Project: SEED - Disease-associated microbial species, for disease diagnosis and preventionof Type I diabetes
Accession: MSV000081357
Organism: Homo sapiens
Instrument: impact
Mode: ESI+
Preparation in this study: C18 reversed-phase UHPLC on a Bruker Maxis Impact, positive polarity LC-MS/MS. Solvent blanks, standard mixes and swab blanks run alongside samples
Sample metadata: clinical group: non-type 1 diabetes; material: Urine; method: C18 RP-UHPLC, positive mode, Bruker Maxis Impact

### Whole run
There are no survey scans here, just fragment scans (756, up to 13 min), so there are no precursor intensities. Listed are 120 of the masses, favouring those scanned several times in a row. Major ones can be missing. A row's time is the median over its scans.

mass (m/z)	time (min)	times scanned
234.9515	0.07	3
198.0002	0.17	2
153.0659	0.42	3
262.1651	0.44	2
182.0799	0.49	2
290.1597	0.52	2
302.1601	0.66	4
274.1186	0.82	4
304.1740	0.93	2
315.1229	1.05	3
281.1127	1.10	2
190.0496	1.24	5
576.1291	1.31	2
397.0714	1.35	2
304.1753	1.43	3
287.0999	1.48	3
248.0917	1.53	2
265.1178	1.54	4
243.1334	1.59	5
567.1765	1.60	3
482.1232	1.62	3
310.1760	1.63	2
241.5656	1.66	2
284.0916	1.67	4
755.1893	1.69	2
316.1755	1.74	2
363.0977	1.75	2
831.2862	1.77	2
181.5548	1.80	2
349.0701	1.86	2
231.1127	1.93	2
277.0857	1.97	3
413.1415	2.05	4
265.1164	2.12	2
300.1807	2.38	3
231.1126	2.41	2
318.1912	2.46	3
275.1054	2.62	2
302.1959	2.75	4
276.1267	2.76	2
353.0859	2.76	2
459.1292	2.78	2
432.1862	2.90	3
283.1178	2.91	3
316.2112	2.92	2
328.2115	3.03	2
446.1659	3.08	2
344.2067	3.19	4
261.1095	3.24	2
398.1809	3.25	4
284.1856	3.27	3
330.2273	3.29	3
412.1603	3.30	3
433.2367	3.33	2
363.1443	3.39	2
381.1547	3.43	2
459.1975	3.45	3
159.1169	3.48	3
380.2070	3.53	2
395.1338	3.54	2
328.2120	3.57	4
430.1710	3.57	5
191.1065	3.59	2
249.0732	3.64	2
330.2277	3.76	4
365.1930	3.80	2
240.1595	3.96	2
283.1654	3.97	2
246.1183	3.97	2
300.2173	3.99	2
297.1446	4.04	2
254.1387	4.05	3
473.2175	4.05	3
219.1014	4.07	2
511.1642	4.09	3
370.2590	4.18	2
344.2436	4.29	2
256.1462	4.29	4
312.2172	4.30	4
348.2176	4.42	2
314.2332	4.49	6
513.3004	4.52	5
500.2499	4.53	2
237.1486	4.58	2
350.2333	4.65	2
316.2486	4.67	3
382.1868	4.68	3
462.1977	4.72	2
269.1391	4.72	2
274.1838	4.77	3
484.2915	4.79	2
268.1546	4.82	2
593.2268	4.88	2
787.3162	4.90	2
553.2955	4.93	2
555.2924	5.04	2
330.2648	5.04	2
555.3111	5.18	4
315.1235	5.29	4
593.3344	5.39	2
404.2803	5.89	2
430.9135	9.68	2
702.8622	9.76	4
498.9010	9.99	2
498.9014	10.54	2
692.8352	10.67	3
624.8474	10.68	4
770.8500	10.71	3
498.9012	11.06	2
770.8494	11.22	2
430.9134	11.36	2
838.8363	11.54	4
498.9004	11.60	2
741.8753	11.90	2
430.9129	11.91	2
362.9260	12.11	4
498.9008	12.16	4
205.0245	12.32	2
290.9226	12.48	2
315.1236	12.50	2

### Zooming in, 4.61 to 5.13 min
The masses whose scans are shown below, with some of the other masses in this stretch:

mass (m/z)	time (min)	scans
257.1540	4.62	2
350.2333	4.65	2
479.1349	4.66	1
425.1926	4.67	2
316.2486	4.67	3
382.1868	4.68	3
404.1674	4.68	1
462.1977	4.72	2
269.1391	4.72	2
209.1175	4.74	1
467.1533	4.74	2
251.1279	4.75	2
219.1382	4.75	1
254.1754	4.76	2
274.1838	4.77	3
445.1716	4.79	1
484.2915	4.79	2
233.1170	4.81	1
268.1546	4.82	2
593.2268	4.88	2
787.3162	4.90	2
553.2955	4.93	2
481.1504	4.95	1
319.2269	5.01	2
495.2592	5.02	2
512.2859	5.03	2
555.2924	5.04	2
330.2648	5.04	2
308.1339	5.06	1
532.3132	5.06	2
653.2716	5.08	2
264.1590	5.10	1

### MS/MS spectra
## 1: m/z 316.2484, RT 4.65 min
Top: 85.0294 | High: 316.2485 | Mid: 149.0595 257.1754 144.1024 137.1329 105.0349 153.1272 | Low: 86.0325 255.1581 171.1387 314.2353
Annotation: Assigned ions: 257.1754 C14H25O4+, 149.0595 C9H9O2+, 85.0294 C4H5O2+. acylcarnitine; CAR 10:0; C17H33NO4; [M+H]+.

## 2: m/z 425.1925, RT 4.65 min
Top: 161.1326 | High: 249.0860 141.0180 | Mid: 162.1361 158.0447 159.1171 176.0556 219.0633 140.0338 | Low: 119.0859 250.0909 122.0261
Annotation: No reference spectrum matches. No formula scored well. By mass alone: 161.1326 C12H17+, 159.1171 C12H15+, 140.0338 C6H6NO3+.

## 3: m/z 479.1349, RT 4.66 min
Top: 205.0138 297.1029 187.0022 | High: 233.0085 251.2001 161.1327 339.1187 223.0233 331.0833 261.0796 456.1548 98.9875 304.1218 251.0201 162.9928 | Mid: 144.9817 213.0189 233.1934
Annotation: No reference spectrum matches. No formula scored well. By mass alone: 161.1327 C12H17+.

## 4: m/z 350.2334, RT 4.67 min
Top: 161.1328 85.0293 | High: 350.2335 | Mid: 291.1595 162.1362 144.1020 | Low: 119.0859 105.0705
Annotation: Assigned product ions: 291.1595 C17H23O4+, 161.1328 C12H17+, 85.0293 C4H5O2+. The ion is C20H32NO4+.

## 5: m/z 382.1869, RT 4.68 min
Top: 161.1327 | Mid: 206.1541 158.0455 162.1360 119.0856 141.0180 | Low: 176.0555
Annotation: Fragment formulas: 206.1541 C13H20NO+, 161.1327 C12H17+, 158.0455 C6H8NO4+, 119.0856 C9H11+. C19H28NO7+; most likely C19H27NO7 as [M+H]+. No structure assigned.

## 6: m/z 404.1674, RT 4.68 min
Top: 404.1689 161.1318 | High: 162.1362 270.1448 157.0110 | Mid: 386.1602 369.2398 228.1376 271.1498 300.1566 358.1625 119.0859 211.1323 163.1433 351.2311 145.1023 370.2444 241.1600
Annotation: Elutes with scan 5, and the two masses fit one molecule, C19H27NO7, as [M+H]+ there and [M+Na]+ here. The ion is then C19H27NNaO7+.

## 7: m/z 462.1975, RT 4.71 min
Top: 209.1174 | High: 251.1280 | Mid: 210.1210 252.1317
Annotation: Fragment formulas: 251.1280 C14H19O4+, 209.1174 C12H17O3+. C20H32NO11+; most likely C20H28O11 as [M+NH4]+. No structure assigned.

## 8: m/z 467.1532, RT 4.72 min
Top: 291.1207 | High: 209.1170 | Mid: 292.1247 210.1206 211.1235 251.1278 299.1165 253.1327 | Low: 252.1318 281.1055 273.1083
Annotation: Comes out with scan 7, and the two masses fit one molecule, C20H28O11, as [M+NH4]+ there and [M+Na]+ here. That would make the ion C20H28NaO11+.

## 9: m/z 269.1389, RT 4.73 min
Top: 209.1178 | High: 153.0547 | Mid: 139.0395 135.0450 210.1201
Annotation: Assigned ions: 209.1178 C12H17O3+, 153.0547 C8H9O3+, 139.0395 C7H7O3+, 135.0450 C8H7O2+. Tentatively CCCCCc1oc(CCC(=O)O)c(C(=O)O)c1C (C14H20O5, [M+H]+).
Ranked candidates for C14H20O5 [M+H]+: CCCCCc1oc(CCC(=O)O)c(C(=O)O)c1C, p=62%; something else, p=38%

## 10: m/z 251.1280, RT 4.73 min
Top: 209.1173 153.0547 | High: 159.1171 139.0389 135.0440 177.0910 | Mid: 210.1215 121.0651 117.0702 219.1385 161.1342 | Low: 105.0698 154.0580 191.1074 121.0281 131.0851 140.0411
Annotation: Fragments: 209.1173 C12H17O3+, 159.1171 C12H15+, 153.0547 C8H9O3+, 139.0389 C7H7O3+. The ion is C14H19O4+.

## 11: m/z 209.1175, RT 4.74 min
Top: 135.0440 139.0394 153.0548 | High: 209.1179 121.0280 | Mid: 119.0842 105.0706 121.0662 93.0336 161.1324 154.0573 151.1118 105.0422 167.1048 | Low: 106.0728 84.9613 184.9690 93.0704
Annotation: Assigned product ions: 139.0394 C7H7O3+, 135.0440 C8H7O2+. C12H17O3+; most likely C12H16O3 as [M+H]+. No structure assigned.

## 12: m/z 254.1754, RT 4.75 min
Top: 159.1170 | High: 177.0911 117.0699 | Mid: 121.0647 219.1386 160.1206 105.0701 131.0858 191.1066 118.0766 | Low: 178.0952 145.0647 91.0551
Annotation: Fragments: 177.0911 C11H13O2+, 159.1170 C12H15+, 121.0647 C8H9O+, 117.0699 C9H9+. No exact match. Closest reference: 2-Hydroxyibuprofen, CC(C(=O)O)c1ccc(CC(C)(C)O)cc1 ([M+NH4]+ 240.1594), shifted by +14.0157 (+CH2). (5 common, 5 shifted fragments) Likely C14H20O3, observed as [M+NH4]+. Likely change: one more CH2 (methylated form or homolog). The link is tentative.

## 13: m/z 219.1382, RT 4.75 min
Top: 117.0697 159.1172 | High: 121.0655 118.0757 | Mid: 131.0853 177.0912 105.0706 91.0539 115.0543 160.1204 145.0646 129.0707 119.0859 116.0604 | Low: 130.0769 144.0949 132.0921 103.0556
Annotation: Comes out with scan 12, and together they fit one molecule, C14H20O3, as [M+NH4]+ there and [M+H-H2O]+ here. So this ion is probably C14H19O2+.
Ranked candidates for C14H18O2 [M+H]+: methyl (2R)-2-[4-(2-methylprop-1-enyl)phenyl]propanoate, COC(=O)C(C)c1ccc(C=C(C)C)cc1, p=17%; something else, p=83%

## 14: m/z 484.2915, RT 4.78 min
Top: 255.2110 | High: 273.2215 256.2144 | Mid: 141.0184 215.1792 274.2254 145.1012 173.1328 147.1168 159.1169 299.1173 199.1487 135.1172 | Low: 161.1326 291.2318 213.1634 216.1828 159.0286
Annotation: Peaks explained: 273.2215 C19H29O+, 255.2110 C19H27+. [M+NH4]+ of C25H38O8; probably Androsterone glucuronide, CC12CCC3C(CCC4CC(OC5OC(C(=O)O)C(O)C(O)C5O)CCC43C)C1CCC2=O or a near isomer. Class: Steroids and steroid derivatives.

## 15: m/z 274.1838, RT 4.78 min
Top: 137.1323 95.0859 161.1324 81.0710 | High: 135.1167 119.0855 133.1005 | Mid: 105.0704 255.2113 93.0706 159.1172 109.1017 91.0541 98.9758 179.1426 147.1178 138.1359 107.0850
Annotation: Fragment formulas: 161.1324 C12H17+, 137.1323 C10H17+, 135.1167 C10H15+, 133.1005 C10H13+, 119.0855 C9H11+, 95.0859 C7H11+. Tentative composition C14H28NO2S+.

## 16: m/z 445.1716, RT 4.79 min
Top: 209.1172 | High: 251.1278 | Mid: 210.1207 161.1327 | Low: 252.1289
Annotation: Elutes with scan 7, and together they fit one molecule, C20H28O11, as [M+NH4]+ there and [M+H]+ here. The ion is then C20H29O11+.
Ranked candidates for C20H28O11 [M+H]+: CCCCCc1oc(CCC(=O)OC2OC(C(=O)O)C(O)C(O)C2O)c(C(=O)O)c1C (in silico), p=11%; something else, p=89%

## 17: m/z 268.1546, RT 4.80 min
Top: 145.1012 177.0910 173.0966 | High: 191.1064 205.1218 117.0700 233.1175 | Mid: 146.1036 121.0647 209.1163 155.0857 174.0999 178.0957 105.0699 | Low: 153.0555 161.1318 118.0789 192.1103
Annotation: Assigned product ions: 191.1064 C12H15O2+, 177.0910 C11H13O2+, 173.0966 C12H13O+, 145.1012 C11H13+. C14H22NO4+; most likely C14H18O4 as [M+NH4]+. No structure assigned.
Ranked candidates for C14H18O4 [M+NH4]+: COC(=O)C(C)c1ccc(CC(C)C(=O)O)cc1 (in silico), p=20%; something else, p=80%

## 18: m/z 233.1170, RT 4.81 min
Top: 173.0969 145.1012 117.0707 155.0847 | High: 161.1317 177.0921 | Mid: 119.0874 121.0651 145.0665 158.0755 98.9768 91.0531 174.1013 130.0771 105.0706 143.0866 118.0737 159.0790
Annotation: Elutes with scan 17, and the two masses fit one molecule, C14H18O4, as [M+NH4]+ there and [M+H-H2O]+ here. That would make the ion C14H17O3+.

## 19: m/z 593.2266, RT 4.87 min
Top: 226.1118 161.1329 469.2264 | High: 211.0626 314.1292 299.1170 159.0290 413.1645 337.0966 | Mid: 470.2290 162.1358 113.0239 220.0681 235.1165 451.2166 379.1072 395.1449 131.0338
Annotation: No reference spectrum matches. No formula scored well. Neutral losses: C6H12O6 to 413.1645. By mass alone: 161.1329 C12H17+, 113.0239 C5H5O3+.

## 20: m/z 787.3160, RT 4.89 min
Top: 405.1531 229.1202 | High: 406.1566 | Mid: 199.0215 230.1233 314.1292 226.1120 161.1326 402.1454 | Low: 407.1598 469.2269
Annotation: Peaks explained: 229.1202 C13H18NaO2+, 199.0215 C6H8NaO6+. The ion is C38H52NaO16+. Class: Organooxygen compounds.

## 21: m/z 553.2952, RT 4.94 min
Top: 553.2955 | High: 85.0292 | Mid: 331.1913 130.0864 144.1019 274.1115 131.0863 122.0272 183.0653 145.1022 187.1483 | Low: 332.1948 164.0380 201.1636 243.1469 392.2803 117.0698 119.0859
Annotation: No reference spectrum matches. No formula scored well. By mass alone: 131.0863 C10H11+, 130.0864 C6H12NO2+, 119.0859 C9H11+, 117.0698 C9H9+, 85.0292 C4H5O2+.

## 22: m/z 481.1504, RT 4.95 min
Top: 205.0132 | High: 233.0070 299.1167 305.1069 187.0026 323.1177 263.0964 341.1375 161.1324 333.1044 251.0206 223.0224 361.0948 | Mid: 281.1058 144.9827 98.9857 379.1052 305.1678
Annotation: Reads as metal adduct ion.

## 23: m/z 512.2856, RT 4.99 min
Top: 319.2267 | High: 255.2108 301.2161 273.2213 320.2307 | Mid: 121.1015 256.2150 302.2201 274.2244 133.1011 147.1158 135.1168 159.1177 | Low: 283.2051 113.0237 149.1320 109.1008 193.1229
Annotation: Assigned ions: 319.2267 C20H31O3+, 255.2108 C19H27+. C26H42NO9+; most likely C26H38O9 as [M+NH4]+. No structure assigned.

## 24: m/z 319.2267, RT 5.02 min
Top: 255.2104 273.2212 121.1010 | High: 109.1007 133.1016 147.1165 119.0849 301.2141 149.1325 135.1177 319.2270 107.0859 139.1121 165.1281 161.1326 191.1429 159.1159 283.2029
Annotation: Fragment formulas: 273.2212 C19H29O+, 255.2104 C19H27+, 121.1010 C9H13+. The ion is C20H31O3+. Class: Prenol lipids.

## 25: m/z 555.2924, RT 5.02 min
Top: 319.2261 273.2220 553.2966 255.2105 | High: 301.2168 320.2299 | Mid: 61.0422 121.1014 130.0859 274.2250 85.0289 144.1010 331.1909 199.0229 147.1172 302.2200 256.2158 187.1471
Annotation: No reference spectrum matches. No formula scored well. By mass alone: 147.1172 C11H15+, 121.1014 C9H13+, 85.0289 C4H5O2+.

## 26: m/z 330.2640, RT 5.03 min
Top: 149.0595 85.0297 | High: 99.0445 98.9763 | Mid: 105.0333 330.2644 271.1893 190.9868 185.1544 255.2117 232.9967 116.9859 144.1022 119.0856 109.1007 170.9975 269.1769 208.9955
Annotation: Assigned ions: 271.1893 C15H27O4+, 149.0595 C9H9O2+, 105.0333 C7H5O+, 99.0445 C5H7O2+. CAR 11:0, C18H35NO4, [M+H]+; acylcarnitine by its class-specific fragments.

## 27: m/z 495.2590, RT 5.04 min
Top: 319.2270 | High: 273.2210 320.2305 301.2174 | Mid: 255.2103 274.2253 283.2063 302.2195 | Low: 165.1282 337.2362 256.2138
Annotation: Elutes with scan 23, and the two masses fit one molecule, C26H38O9, as [M+NH4]+ there and [M+H]+ here. The ion is then C26H39O9+.
Ranked candidates for C26H38O9 [M+H]+: CC12CCC3C(CCC4C(C)(C(=O)OC5OC(C(=O)O)C(O)C(O)C5O)CCCC34C)(CC1=O)C2 (in silico), p=11%; something else, p=89%

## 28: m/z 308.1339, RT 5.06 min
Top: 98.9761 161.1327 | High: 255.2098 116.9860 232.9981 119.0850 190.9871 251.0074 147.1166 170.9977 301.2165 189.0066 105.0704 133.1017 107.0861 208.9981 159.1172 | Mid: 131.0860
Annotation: Likely calcium adduct ion: CaC7H25N4O5Na+.

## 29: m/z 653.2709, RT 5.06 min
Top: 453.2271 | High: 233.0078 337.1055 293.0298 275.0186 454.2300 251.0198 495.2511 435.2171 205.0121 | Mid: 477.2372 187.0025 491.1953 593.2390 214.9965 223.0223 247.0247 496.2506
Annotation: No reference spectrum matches. Ranked ion formulas (unconfirmed): C34H41N2O11+, score 0.09. Neutral losses: C6H8O6 to 477.2372.

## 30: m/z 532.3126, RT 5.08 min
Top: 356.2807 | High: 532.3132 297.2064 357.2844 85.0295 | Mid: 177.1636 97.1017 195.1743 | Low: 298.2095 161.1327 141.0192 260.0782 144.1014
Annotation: Assigned product ions: 356.2807 C20H38NO4+, 297.2064 C17H29O4+, 177.1636 C13H21+, 97.1017 C7H13+. Tentative composition C26H46NO10+.

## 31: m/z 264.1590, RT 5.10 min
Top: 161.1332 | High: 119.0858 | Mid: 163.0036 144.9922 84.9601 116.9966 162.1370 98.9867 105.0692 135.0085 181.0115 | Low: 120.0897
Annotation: Fragment formulas: 161.1332 C12H17+, 119.0858 C9H11+, 105.0692 C8H9+. Tentative composition C15H22NO3+.

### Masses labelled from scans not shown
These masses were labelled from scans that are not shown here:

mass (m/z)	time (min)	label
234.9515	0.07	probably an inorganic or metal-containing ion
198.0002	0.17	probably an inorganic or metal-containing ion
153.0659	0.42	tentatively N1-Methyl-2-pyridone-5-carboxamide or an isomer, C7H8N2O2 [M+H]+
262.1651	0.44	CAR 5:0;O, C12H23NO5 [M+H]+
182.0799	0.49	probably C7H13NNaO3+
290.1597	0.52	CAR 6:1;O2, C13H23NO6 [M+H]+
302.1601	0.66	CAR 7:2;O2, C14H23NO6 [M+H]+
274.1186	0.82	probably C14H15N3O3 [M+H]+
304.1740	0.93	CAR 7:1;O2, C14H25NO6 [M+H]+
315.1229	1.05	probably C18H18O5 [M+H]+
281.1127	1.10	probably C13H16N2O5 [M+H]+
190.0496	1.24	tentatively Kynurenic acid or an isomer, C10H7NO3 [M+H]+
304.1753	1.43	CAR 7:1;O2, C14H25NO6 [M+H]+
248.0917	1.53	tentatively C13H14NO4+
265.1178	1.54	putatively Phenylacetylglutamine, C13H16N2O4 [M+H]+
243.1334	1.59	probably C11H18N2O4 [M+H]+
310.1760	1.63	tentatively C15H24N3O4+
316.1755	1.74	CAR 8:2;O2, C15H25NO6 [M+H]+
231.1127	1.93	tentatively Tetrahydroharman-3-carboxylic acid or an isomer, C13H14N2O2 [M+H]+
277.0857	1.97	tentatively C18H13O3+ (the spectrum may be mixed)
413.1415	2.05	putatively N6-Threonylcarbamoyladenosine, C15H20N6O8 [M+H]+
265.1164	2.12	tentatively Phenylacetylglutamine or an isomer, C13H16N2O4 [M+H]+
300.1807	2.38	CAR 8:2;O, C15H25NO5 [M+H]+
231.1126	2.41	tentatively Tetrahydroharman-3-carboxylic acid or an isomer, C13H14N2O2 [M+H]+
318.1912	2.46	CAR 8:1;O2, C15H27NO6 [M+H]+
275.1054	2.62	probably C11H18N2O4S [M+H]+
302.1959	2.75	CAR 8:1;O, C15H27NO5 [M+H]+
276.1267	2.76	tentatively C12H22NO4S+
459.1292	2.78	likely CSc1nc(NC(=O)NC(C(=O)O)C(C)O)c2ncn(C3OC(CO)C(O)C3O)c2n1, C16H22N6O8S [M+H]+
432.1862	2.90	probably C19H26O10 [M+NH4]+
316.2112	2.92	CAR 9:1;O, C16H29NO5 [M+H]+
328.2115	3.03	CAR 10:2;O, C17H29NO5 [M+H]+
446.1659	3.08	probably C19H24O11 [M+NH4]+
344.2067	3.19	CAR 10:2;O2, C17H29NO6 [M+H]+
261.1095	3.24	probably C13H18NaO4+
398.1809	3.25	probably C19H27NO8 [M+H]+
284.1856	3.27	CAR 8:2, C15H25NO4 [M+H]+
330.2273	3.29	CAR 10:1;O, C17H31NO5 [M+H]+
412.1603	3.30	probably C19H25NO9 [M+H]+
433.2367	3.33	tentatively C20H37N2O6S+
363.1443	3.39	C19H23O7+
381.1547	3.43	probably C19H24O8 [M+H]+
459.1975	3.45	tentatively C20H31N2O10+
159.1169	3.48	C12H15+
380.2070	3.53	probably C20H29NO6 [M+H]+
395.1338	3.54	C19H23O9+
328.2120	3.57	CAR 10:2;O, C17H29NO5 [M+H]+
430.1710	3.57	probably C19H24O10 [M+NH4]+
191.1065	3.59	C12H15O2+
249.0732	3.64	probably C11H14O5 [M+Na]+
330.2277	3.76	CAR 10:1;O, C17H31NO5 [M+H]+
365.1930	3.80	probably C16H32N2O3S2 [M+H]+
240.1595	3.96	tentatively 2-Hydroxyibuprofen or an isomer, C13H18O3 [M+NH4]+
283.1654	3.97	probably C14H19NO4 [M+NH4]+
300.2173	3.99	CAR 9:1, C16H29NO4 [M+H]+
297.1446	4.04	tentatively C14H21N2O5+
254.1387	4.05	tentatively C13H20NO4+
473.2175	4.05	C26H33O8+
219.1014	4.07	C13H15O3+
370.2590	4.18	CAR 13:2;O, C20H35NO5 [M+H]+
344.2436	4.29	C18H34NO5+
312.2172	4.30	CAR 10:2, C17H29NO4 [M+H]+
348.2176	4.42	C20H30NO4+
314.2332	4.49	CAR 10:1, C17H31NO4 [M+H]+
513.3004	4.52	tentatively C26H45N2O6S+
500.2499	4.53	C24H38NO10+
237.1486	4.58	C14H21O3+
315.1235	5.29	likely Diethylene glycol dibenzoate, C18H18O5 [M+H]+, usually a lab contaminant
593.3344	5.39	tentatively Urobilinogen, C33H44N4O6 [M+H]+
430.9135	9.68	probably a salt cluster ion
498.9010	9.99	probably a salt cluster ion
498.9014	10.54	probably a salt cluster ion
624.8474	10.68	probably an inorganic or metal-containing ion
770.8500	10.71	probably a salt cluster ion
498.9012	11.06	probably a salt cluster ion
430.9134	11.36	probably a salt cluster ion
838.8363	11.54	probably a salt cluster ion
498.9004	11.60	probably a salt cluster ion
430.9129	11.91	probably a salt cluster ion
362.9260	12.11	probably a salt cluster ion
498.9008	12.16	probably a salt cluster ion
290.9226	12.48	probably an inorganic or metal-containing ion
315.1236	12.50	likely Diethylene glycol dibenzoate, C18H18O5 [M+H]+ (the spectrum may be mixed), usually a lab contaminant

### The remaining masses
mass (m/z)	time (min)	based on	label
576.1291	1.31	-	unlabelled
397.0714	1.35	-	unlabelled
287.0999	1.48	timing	probably [M+Na]+ of the molecule that gives 265.1178 (putatively Phenylacetylglutamine)
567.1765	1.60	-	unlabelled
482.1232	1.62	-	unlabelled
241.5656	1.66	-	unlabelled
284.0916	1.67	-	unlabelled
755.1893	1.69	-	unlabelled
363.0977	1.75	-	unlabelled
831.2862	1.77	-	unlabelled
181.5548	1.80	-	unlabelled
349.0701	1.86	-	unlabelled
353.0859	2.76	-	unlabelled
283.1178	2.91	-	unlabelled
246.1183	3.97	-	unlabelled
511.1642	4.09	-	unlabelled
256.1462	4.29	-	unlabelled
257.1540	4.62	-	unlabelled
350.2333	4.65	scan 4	C20H32NO4+
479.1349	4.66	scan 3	unlabelled
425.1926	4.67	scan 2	unlabelled
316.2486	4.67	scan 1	CAR 10:0, C17H33NO4 [M+H]+
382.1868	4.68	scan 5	probably C19H27NO7 [M+H]+
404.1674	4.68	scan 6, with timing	probably [M+Na]+ of the molecule that gives 382.1868 (C19H27NO7)
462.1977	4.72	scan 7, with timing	probably [M+NH4]+ of the molecule that gives 445.1716 (C20H28O11)
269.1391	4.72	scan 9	tentatively CCCCCc1oc(CCC(=O)O)c(C(=O)O)c1C, C14H20O5 [M+H]+
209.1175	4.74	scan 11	probably C12H16O3 [M+H]+
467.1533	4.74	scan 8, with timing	probably [M+Na]+ of the molecule that gives 445.1716 (C20H28O11)
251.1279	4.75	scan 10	C14H19O4+
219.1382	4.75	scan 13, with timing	probably [M+H-H2O]+ of the molecule that gives 254.1754 (C14H20O3)
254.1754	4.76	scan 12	probably C14H20O3 [M+NH4]+
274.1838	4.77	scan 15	tentatively C14H28NO2S+
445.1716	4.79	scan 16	probably C20H28O11 [M+H]+
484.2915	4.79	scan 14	likely Androsterone glucuronide or an isomer, C25H38O8 [M+NH4]+
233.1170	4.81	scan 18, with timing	probably [M+H-H2O]+ of the molecule that gives 268.1546 (C14H18O4)
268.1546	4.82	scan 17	probably C14H18O4 [M+NH4]+
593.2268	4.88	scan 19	unlabelled
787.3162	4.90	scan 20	C38H52NaO16+
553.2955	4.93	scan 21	unlabelled
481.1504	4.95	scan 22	probably a metal adduct ion
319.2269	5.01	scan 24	C20H31O3+
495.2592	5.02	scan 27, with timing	probably [M+H]+ of the molecule that gives 512.2859 (C26H38O9)
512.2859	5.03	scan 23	probably C26H38O9 [M+NH4]+
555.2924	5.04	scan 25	unlabelled
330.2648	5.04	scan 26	CAR 11:0, C18H35NO4 [M+H]+
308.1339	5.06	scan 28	probably a calcium adduct ion
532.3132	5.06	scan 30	tentatively C26H46NO10+
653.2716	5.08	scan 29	unlabelled
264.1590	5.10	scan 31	tentatively C15H22NO3+
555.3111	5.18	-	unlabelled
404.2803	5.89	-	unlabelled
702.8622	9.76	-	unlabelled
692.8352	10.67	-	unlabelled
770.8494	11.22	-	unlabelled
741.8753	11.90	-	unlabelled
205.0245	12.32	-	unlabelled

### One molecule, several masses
- At 1.54 min, 2 masses probably come from one molecule, putatively Phenylacetylglutamine (C13H16N2O4): 265.1178 [M+H]+ and 287.0999 [M+Na]+.
- At 4.68 min, 2 masses probably come from one molecule, C19H27NO7: 382.1868 [M+H]+ and 404.1674 [M+Na]+.
- At 4.76 min, 2 masses probably come from one molecule, C14H20O3: 254.1754 [M+NH4]+ and 219.1382 [M+H-H2O]+.
- At 4.79 min, 3 masses probably come from one molecule, C20H28O11: 445.1716 [M+H]+, 467.1533 [M+Na]+ and 462.1977 [M+NH4]+.
- At 4.82 min, 2 masses probably come from one molecule, C14H18O4: 268.1546 [M+NH4]+ and 233.1170 [M+H-H2O]+.
- At 5.03 min, 2 masses probably come from one molecule, C26H38O9: 512.2859 [M+NH4]+ and 495.2592 [M+H]+.